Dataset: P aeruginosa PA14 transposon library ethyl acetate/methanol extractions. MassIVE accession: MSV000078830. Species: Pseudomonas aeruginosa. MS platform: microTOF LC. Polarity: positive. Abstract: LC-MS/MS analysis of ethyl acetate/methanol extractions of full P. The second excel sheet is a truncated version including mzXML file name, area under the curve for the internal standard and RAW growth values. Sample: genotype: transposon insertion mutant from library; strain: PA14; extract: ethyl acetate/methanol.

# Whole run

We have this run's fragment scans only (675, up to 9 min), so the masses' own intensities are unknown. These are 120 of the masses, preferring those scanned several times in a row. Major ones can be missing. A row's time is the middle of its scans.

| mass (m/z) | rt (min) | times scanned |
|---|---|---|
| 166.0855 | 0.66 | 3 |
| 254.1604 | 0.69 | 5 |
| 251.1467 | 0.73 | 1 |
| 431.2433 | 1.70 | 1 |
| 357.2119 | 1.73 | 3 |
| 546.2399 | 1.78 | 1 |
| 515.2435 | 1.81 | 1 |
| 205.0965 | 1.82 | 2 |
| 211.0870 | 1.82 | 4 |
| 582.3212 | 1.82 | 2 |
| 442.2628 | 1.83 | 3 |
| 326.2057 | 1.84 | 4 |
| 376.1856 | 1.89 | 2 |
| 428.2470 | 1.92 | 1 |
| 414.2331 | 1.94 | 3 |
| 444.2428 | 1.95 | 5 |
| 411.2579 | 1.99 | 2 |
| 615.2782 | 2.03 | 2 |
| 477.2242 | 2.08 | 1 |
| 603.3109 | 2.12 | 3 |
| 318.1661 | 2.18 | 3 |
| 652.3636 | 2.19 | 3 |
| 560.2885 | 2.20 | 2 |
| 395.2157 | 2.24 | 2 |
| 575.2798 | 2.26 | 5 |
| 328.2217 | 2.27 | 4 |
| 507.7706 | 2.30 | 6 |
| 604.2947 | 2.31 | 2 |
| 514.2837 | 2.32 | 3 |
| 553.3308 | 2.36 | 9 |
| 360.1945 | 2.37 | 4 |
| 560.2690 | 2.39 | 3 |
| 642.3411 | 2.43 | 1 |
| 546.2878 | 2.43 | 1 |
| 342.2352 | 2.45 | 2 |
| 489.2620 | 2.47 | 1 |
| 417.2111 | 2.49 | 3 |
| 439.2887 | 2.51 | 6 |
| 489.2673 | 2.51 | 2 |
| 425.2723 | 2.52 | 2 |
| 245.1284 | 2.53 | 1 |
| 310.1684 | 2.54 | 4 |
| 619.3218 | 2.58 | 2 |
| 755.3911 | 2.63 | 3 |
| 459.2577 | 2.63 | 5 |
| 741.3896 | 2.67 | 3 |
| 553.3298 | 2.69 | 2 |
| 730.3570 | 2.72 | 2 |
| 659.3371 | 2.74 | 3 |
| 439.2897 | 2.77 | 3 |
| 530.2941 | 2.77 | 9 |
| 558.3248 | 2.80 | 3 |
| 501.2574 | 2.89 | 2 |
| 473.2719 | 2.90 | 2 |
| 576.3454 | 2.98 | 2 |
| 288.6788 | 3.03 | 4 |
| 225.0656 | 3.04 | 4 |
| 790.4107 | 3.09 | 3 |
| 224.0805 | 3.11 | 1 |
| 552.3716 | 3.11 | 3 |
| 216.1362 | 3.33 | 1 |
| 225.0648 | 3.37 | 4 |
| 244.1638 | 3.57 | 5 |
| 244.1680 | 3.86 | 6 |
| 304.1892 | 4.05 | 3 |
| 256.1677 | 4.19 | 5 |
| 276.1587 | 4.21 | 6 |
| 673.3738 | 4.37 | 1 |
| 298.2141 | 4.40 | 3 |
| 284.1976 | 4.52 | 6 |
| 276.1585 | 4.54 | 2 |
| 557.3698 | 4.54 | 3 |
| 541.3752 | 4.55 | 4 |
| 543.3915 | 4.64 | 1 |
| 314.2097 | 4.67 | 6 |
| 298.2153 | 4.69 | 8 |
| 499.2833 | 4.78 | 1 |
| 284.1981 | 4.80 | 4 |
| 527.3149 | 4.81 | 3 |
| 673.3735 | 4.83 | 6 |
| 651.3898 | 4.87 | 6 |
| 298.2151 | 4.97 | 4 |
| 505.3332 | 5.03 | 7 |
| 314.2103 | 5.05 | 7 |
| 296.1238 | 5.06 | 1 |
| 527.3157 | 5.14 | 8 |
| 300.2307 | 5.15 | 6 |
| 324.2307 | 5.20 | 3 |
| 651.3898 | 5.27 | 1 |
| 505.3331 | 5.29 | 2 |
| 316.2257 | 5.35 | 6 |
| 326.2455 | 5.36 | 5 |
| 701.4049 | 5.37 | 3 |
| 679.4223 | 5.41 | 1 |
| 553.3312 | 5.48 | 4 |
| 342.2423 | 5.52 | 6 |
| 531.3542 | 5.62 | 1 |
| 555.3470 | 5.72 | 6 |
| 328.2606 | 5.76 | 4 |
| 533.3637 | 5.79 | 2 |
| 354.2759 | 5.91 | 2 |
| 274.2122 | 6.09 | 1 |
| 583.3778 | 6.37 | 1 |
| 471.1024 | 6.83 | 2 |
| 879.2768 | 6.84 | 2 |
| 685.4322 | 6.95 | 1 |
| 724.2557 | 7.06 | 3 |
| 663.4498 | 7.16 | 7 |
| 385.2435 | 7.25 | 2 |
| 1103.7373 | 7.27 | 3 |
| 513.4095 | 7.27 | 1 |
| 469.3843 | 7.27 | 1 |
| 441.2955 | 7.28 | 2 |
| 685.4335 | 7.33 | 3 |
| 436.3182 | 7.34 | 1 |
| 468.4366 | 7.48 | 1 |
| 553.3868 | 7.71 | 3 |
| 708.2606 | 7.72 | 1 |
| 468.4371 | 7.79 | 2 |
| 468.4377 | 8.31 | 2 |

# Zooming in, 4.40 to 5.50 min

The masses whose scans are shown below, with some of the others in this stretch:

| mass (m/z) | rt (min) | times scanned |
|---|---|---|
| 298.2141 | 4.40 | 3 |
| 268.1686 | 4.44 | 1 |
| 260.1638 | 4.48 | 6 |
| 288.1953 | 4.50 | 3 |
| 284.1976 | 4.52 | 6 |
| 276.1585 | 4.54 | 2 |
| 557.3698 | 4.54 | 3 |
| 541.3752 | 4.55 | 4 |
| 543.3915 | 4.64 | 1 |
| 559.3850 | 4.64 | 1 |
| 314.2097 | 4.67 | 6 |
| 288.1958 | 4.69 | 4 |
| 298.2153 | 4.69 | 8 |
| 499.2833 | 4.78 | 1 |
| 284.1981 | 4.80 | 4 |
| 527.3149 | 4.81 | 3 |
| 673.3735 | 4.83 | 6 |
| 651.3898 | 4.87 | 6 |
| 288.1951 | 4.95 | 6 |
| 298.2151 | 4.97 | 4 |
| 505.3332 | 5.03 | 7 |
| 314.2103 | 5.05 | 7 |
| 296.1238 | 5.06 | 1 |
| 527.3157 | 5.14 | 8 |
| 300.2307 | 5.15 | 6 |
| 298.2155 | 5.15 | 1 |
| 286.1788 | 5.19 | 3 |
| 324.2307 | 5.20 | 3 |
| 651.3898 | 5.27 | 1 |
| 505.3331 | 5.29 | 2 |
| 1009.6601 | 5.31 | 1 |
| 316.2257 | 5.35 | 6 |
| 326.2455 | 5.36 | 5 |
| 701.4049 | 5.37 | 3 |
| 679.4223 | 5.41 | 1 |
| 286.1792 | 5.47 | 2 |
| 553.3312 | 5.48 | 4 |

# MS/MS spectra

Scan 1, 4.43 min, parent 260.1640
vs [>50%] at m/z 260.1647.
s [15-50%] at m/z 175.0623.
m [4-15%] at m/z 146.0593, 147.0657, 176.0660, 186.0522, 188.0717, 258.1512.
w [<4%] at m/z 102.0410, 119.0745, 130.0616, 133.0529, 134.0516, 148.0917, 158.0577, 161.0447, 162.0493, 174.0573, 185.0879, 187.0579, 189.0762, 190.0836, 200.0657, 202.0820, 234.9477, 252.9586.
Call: Ion C16H22NO2+, likely [M+H]+ of C16H21NO2; structure open.
Candidates for C16H21NO2 [M+H]+, with the chance of each: 2-heptyl-3-hydroxy-4(1H)-Quinolone, CCCCCCCc1nc2ccccc2c(O)c1O, p=0.25 | other, p=0.75
Peak formulas, by exact mass: 146.0593 C9H8NO+ | 188.0717 C11H10NO2+ (loss of C5H12) | 260.1647 C16H22NO2+ (precursor)

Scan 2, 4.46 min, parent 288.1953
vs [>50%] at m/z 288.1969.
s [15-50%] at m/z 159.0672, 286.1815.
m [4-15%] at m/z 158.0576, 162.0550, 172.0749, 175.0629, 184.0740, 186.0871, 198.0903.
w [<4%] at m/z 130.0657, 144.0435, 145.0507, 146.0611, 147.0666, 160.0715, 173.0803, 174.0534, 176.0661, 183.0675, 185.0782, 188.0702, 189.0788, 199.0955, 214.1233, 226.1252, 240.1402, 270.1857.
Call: Ion formula C18H26NO2+; adduct and structure open. Class: Quinolines and derivatives.
Peak formulas, by exact mass: 144.0435 C9H6NO+ | 146.0611 C9H8NO+ | 162.0550 C9H8NO2+ | 172.0749 C11H10NO+ | 174.0534 C10H8NO2+ | 188.0702 C11H10NO2+ | 214.1233 C14H16NO+ (loss of C4H10O) | 226.1252 C15H16NO+ | 240.1402 C16H18NO+ | 270.1857 C18H24NO+ (loss of H2O) | 288.1969 C18H26NO2+ (precursor)

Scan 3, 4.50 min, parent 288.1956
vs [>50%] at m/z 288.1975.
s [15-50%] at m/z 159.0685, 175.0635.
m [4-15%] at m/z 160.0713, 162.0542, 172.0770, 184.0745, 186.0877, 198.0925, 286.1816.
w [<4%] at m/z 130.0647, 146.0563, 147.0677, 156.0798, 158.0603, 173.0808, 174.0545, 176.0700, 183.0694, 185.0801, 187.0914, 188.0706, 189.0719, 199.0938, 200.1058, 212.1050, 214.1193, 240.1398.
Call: Ion formula C18H26NO2+; adduct and structure open.
Peak formulas, by exact mass: 130.0647 C9H8N+ | 158.0603 C10H8NO+ | 162.0542 C9H8NO2+ | 172.0770 C11H10NO+ | 174.0545 C10H8NO2+ | 176.0700 C10H10NO2+ | 188.0706 C11H10NO2+ | 200.1058 C13H14NO+ (loss of C5H12O) | 240.1398 C16H18NO+ | 288.1975 C18H26NO2+ (precursor)

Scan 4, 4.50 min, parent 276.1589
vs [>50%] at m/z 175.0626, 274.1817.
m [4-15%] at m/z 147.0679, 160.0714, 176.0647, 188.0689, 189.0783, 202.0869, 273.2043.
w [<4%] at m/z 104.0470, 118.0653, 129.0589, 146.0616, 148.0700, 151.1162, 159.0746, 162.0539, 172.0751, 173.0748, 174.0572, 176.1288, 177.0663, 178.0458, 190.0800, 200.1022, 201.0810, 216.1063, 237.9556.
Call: Ion C16H22NO3+, likely [M+H]+ of C16H21NO3; structure open.

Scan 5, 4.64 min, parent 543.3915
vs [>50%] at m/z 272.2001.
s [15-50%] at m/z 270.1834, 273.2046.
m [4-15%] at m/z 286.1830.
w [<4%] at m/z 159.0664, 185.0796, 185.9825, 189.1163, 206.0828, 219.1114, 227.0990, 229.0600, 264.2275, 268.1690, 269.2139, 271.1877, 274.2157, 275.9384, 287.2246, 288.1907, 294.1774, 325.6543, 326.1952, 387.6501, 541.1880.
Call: Ion formula probably C36H51N2O2+.
Peak formulas, by exact mass: 270.1834 C18H24NO+ | 272.2001 C18H26NO+ | 286.1830 C18H24NO2+

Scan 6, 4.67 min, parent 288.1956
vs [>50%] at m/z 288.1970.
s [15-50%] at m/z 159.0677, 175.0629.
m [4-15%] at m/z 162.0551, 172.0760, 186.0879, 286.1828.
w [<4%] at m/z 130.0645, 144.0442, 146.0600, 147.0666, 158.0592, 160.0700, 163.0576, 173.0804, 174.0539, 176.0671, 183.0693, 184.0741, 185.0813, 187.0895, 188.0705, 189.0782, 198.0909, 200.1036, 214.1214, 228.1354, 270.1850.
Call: Ion formula C18H26NO2+; adduct and structure open. Class: Quinolines and derivatives.
Peak formulas, by exact mass: 146.0600 C9H8NO+ | 158.0592 C10H8NO+ | 162.0551 C9H8NO2+ | 172.0760 C11H10NO+ | 188.0705 C11H10NO2+ | 270.1850 C18H24NO+ (loss of H2O) | 288.1970 C18H26NO2+ (precursor)

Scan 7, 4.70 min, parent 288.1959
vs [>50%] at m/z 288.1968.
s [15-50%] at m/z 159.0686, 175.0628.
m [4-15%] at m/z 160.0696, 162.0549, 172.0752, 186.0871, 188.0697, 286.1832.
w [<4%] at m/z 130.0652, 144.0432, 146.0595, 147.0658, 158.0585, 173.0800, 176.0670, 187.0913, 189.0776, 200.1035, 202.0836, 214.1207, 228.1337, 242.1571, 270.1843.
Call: Ion formula C18H26NO2+; adduct and structure open.
Peak formulas, by exact mass: 146.0595 C9H8NO+ | 158.0585 C10H8NO+ | 162.0549 C9H8NO2+ | 172.0752 C11H10NO+ | 188.0697 C11H10NO2+ | 270.1843 C18H24NO+ (loss of H2O) | 288.1968 C18H26NO2+ (precursor)

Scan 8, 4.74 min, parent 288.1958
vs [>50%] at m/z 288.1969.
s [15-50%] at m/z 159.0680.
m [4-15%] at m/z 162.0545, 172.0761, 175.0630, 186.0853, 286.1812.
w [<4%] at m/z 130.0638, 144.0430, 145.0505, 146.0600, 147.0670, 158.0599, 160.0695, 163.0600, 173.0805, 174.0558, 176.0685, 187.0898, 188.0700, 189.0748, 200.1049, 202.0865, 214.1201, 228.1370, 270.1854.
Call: Ion formula C18H26NO2+; adduct and structure open. Class: Quinolines and derivatives.
Peak formulas, by exact mass: 146.0600 C9H8NO+ | 158.0599 C10H8NO+ | 162.0545 C9H8NO2+ | 172.0761 C11H10NO+ | 188.0700 C11H10NO2+ | 214.1201 C14H16NO+ (loss of C4H10O) | 270.1854 C18H24NO+ (loss of H2O) | 288.1969 C18H26NO2+ (precursor)

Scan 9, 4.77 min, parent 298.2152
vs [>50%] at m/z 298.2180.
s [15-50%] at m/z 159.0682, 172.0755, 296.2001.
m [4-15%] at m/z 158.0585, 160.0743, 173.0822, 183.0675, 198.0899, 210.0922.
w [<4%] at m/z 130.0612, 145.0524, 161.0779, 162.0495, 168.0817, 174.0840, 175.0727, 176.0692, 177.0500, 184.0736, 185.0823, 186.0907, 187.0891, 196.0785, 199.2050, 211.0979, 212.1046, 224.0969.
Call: Tentatively CCCCCCCCC=CCc1cc(=O)c2ccccc2[nH]1 or a related isomer (C20H27NO, [M+H]+).
Candidates for C20H27NO [M+H]+, with the chance of each: CCCCCCCCC=CCc1cc(=O)c2ccccc2[nH]1, p=0.50 | 2-[(E)-dec-1-enyl]-1-methylquinolin-4-one, CCCCCCCCC=Cc1cc(=O)c2ccccc2n1C, p=0.06 | 2-octyl-1-prop-1-enylquinolin-4-one, CC=Cn1c(CCCCCCCC)cc(=O)c2ccccc21, p=0.04 | other, p=0.40
Peak formulas, by exact mass: 158.0585 C10H8NO+ | 172.0755 C11H10NO+ | 186.0907 C12H12NO+ | 198.0899 C13H12NO+ | 212.1046 C14H14NO+ (loss of C6H14) | 298.2180 C20H28NO+ (precursor)

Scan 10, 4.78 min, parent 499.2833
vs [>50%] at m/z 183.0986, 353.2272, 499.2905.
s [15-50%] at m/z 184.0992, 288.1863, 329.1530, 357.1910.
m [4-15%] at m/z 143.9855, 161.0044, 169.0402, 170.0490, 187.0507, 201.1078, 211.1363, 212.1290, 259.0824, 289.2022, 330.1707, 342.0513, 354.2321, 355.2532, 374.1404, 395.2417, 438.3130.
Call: Tentatively CCCCCCCC(CC(=O)O)OC(=O)CC(CCCCC)OC1OC(C)C(O)C(O)C1O or a related isomer (C24H44O9, [M+Na]+). Class: Fatty Acyls.
Candidates for C24H44O9 [M+Na]+, with the chance of each: CCCCCCCC(CC(=O)O)OC(=O)CC(CCCCC)OC1OC(C)C(O)C(O)C1O, p=0.27 | other, p=0.73
Peak formulas, by exact mass: 161.0044 C3H6NaO6+ | 183.0986 C8H16NaO3+ | 201.1078 C8H18NaO4+ | 259.0824 C11H15O7+ | 289.2022 C15H29O5+ | 329.1530 C14H26NaO7+ | 353.2272 C18H34NaO5+ | 499.2905 C24H44NaO9+ (precursor)

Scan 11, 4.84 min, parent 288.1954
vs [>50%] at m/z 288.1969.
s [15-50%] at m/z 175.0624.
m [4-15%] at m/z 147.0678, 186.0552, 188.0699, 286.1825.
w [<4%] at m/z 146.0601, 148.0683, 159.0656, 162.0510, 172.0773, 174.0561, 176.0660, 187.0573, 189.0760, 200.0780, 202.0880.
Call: Ion formula C18H26NO2+; adduct and structure open.
Peak formulas, by exact mass: 146.0601 C9H8NO+ | 188.0699 C11H10NO2+ | 288.1969 C18H26NO2+ (precursor)

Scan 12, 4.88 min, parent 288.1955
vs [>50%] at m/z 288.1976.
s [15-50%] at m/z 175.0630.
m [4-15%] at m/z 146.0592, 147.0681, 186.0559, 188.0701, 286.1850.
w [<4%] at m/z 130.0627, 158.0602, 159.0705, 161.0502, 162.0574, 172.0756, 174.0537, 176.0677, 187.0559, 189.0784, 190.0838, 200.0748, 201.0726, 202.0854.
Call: Ion formula C18H26NO2+; adduct and structure open.
Peak formulas, by exact mass: 146.0592 C9H8NO+ | 174.0537 C10H8NO2+ | 188.0701 C11H10NO2+ | 202.0854 C12H12NO2+ (loss of C6H14) | 288.1976 C18H26NO2+ (precursor)

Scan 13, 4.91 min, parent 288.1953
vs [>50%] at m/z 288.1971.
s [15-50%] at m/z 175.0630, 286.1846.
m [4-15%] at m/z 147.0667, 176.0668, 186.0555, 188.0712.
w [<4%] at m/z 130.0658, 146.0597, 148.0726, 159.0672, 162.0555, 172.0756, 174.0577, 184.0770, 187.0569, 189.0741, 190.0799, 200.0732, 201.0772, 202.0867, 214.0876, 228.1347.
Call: Ion formula C18H26NO2+; adduct and structure open. Class: Quinolines and derivatives.
Peak formulas, by exact mass: 146.0597 C9H8NO+ | 172.0756 C11H10NO+ | 188.0712 C11H10NO2+ | 202.0867 C12H12NO2+ (loss of C6H14) | 288.1971 C18H26NO2+ (precursor)

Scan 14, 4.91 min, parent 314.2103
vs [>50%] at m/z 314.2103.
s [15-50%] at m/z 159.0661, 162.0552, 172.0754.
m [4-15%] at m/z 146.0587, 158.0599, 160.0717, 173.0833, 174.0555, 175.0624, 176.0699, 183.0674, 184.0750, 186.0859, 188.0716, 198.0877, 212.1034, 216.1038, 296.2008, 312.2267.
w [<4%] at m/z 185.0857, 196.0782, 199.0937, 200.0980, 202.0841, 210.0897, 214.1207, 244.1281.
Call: Ion C20H28NO2+, likely [M+H]+ of C20H27NO2; structure open. Class: Quinolines and derivatives.
Peak formulas, by exact mass: 146.0587 C9H8NO+ | 158.0599 C10H8NO+ | 162.0552 C9H8NO2+ | 172.0754 C11H10NO+ | 174.0555 C10H8NO2+ | 176.0699 C10H10NO2+ | 184.0750 C12H10NO+ | 188.0716 C11H10NO2+ | 202.0841 C12H12NO2+ | 214.1207 C14H16NO+ | 216.1038 C13H14NO2+ (loss of C7H14) | 296.2008 C20H26NO+ (loss of H2O) | 314.2103 C20H28NO2+ (precursor)

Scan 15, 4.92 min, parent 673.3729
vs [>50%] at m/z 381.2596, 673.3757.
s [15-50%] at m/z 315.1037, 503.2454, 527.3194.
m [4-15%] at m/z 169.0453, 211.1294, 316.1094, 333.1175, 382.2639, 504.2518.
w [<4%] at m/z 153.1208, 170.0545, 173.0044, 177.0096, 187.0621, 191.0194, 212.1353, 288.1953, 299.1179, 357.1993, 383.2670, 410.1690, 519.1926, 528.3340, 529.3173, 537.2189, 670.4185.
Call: Tentatively Rha-Rha-C10-C10, CCCCCCCC(CC(=O)O)OC(=O)CC(CCCCCCC)OC1OC(C)C(O)C(O)C1OC1OC(C)C(O)C(O)C1O or a related isomer (C32H58O13, [M+Na]+). Class: Fatty Acyls.
Peak formulas, by exact mass: 169.0453 C6H10NaO4+ | 173.0044 C4H6NaO6+ | 211.1294 C10H20NaO3+ | 527.3194 C26H48NaO9+ | 673.3757 C32H58NaO13+ (precursor)

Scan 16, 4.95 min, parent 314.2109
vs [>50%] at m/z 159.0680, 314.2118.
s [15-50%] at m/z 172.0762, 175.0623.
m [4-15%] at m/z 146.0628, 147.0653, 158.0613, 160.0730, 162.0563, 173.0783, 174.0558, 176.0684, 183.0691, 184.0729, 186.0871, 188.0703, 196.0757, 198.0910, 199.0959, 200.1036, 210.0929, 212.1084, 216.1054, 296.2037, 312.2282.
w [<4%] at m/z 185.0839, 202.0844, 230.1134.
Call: Ion C20H28NO2+, likely [M+H]+ of C20H27NO2; structure open. Class: Quinolines and derivatives.
Peak formulas, by exact mass: 158.0613 C10H8NO+ | 162.0563 C9H8NO2+ | 172.0762 C11H10NO+ | 174.0558 C10H8NO2+ | 188.0703 C11H10NO2+ | 198.0910 C13H12NO+ | 202.0844 C12H12NO2+ | 212.1084 C14H14NO+ | 296.2037 C20H26NO+ (loss of H2O) | 314.2118 C20H28NO2+ (precursor)

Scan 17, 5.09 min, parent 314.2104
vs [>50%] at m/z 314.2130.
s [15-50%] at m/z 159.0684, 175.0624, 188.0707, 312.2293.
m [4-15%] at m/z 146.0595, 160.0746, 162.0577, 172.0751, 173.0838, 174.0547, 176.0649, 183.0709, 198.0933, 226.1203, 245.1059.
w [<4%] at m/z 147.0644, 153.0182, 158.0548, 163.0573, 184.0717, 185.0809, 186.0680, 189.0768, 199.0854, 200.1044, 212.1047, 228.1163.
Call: Ion C20H28NO2+, likely [M+H]+ of C20H27NO2; structure open. Class: Quinolines and derivatives.
Peak formulas, by exact mass: 146.0595 C9H8NO+ | 172.0751 C11H10NO+ | 174.0547 C10H8NO2+ | 188.0707 C11H10NO2+ | 198.0933 C13H12NO+ | 212.1047 C14H14NO+ | 226.1203 C15H16NO+ (loss of C5H12O) | 314.2130 C20H28NO2+ (precursor)

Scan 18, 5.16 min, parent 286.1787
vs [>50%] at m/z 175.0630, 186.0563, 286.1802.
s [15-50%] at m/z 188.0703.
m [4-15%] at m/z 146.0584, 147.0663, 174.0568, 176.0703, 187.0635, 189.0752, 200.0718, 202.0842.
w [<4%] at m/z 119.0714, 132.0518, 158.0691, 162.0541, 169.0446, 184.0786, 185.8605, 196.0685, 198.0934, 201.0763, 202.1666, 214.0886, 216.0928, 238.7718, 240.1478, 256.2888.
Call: Ion C18H24NO2+, likely [M+H]+ of C18H23NO2; structure open. Class: Quinolines and derivatives.
Peak formulas, by exact mass: 146.0584 C9H8NO+ | 162.0541 C9H8NO2+ | 174.0568 C10H8NO2+ | 176.0703 C10H10NO2+ | 186.0563 C11H8NO2+ | 188.0703 C11H10NO2+ (loss of C7H14) | 198.0934 C13H12NO+ (loss of C5H12O) | 200.0718 C12H10NO2+ (loss of C6H14) | 202.0842 C12H12NO2+ (loss of C6H12) | 286.1802 C18H24NO2+ (precursor)

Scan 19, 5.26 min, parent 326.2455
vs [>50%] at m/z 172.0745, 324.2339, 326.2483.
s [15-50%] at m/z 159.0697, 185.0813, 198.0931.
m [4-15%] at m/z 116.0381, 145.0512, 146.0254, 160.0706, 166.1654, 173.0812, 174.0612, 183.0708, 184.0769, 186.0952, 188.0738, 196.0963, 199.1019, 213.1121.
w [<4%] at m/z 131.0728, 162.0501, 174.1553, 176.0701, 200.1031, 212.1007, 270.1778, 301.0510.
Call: Ion C22H32NO+, likely [M+H]+ of C22H31NO; structure open. Class: Quinolines and derivatives.
Peak formulas, by exact mass: 172.0745 C11H10NO+ | 184.0769 C12H10NO+ | 198.0931 C13H12NO+ | 326.2483 C22H32NO+ (precursor)

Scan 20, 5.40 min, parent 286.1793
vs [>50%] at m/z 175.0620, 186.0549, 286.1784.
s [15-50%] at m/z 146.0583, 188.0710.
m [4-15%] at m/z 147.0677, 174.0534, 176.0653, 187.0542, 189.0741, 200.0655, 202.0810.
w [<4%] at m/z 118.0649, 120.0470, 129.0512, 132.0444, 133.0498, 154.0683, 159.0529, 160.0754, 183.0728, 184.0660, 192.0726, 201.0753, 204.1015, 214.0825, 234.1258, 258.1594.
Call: Ion C18H24NO2+, likely [M+H]+ of C18H23NO2; structure open. Class: Quinolines and derivatives.
Candidates for C18H23NO2 [M+H]+, with the chance of each: 1-hydroxy-2-(non-1-en-1-yl)quinolin-4-one, CCCCCCCC=Cc1cc(=O)c2ccccc2n1O, p=0.31 | CCCCCCCC=Cc1[nH]c2ccccc2c(=O)c1O (in silico), p=0.12 | other, p=0.57
Peak formulas, by exact mass: 132.0444 C8H6NO+ | 146.0583 C9H8NO+ | 160.0754 C10H10NO+ | 174.0534 C10H8NO2+ | 186.0549 C11H8NO2+ | 188.0710 C11H10NO2+ (loss of C7H14) | 234.1258 C17H16N+ | 286.1784 C18H24NO2+ (precursor)

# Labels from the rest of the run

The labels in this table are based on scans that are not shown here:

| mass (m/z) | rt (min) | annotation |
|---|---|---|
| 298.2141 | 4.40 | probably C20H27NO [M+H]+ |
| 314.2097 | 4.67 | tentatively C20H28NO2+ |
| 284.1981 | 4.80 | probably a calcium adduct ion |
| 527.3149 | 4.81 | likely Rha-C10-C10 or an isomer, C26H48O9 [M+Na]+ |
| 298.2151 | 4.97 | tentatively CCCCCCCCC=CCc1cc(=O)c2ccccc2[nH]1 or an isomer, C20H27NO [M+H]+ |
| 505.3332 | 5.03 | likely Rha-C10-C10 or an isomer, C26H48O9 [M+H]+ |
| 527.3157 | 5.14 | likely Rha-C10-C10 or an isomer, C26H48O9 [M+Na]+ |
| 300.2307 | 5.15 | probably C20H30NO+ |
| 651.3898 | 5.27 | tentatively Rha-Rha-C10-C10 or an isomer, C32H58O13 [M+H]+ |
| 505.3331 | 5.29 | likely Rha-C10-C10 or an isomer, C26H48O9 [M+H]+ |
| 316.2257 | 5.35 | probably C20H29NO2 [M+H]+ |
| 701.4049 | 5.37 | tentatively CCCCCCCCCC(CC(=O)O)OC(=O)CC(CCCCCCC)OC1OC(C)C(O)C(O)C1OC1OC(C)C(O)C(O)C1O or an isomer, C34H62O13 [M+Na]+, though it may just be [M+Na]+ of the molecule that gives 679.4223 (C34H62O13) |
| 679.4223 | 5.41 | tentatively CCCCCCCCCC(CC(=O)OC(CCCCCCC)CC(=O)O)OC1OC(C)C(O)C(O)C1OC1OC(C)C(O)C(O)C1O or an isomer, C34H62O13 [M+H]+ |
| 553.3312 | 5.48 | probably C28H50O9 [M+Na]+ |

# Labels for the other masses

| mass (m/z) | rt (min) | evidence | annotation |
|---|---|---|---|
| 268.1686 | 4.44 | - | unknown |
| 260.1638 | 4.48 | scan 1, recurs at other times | probably C16H21NO2 [M+H]+ (perhaps background, or a peak's tail) |
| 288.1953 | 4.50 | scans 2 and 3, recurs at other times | C18H26NO2+ (perhaps background, or a peak's tail) |
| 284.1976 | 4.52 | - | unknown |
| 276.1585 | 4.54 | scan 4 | probably C16H21NO3 [M+H]+ |
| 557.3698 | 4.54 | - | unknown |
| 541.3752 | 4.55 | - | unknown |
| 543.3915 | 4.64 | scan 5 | tentatively C36H51N2O2+ |
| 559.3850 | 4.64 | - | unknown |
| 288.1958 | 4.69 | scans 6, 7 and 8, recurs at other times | C18H26NO2+ (perhaps background, or a peak's tail) |
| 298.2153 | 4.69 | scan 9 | tentatively CCCCCCCCC=CCc1cc(=O)c2ccccc2[nH]1 or an isomer, C20H27NO [M+H]+ |
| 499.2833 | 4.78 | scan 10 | tentatively CCCCCCCC(CC(=O)O)OC(=O)CC(CCCCC)OC1OC(C)C(O)C(O)C1O or an isomer, C24H44O9 [M+Na]+ |
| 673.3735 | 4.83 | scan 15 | tentatively Rha-Rha-C10-C10 or an isomer, C32H58O13 [M+Na]+ |
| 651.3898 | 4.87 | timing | probably [M+H]+ of the molecule that gives 673.3735 (tentatively Rha-Rha-C10-C10 or an isomer) |
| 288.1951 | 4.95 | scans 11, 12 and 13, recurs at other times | C18H26NO2+ (perhaps background, or a peak's tail) |
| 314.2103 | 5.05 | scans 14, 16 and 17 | probably C20H27NO2 [M+H]+ |
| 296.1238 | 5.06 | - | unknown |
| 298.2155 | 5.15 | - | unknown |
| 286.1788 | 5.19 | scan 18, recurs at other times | probably C18H23NO2 [M+H]+ (perhaps background, or a peak's tail) |
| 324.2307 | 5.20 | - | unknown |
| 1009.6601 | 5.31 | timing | probably [2M+H]+ of the molecule that gives 505.3331 (likely Rha-C10-C10 or an isomer) |
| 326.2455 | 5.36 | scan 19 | probably C22H31NO [M+H]+ |
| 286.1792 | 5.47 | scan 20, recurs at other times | probably C18H23NO2 [M+H]+ (perhaps background, or a peak's tail) |

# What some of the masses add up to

- At 4.83 min, 2 masses probably come from one molecule, tentatively Rha-Rha-C10-C10 or an isomer (C32H58O13): 673.3735 [M+Na]+ and 651.3898 [M+H]+.
- At 5.29 min, 2 masses probably come from one molecule, likely Rha-C10-C10 or an isomer (C26H48O9): 505.3331 [M+H]+ and 1009.6601 [2M+H]+.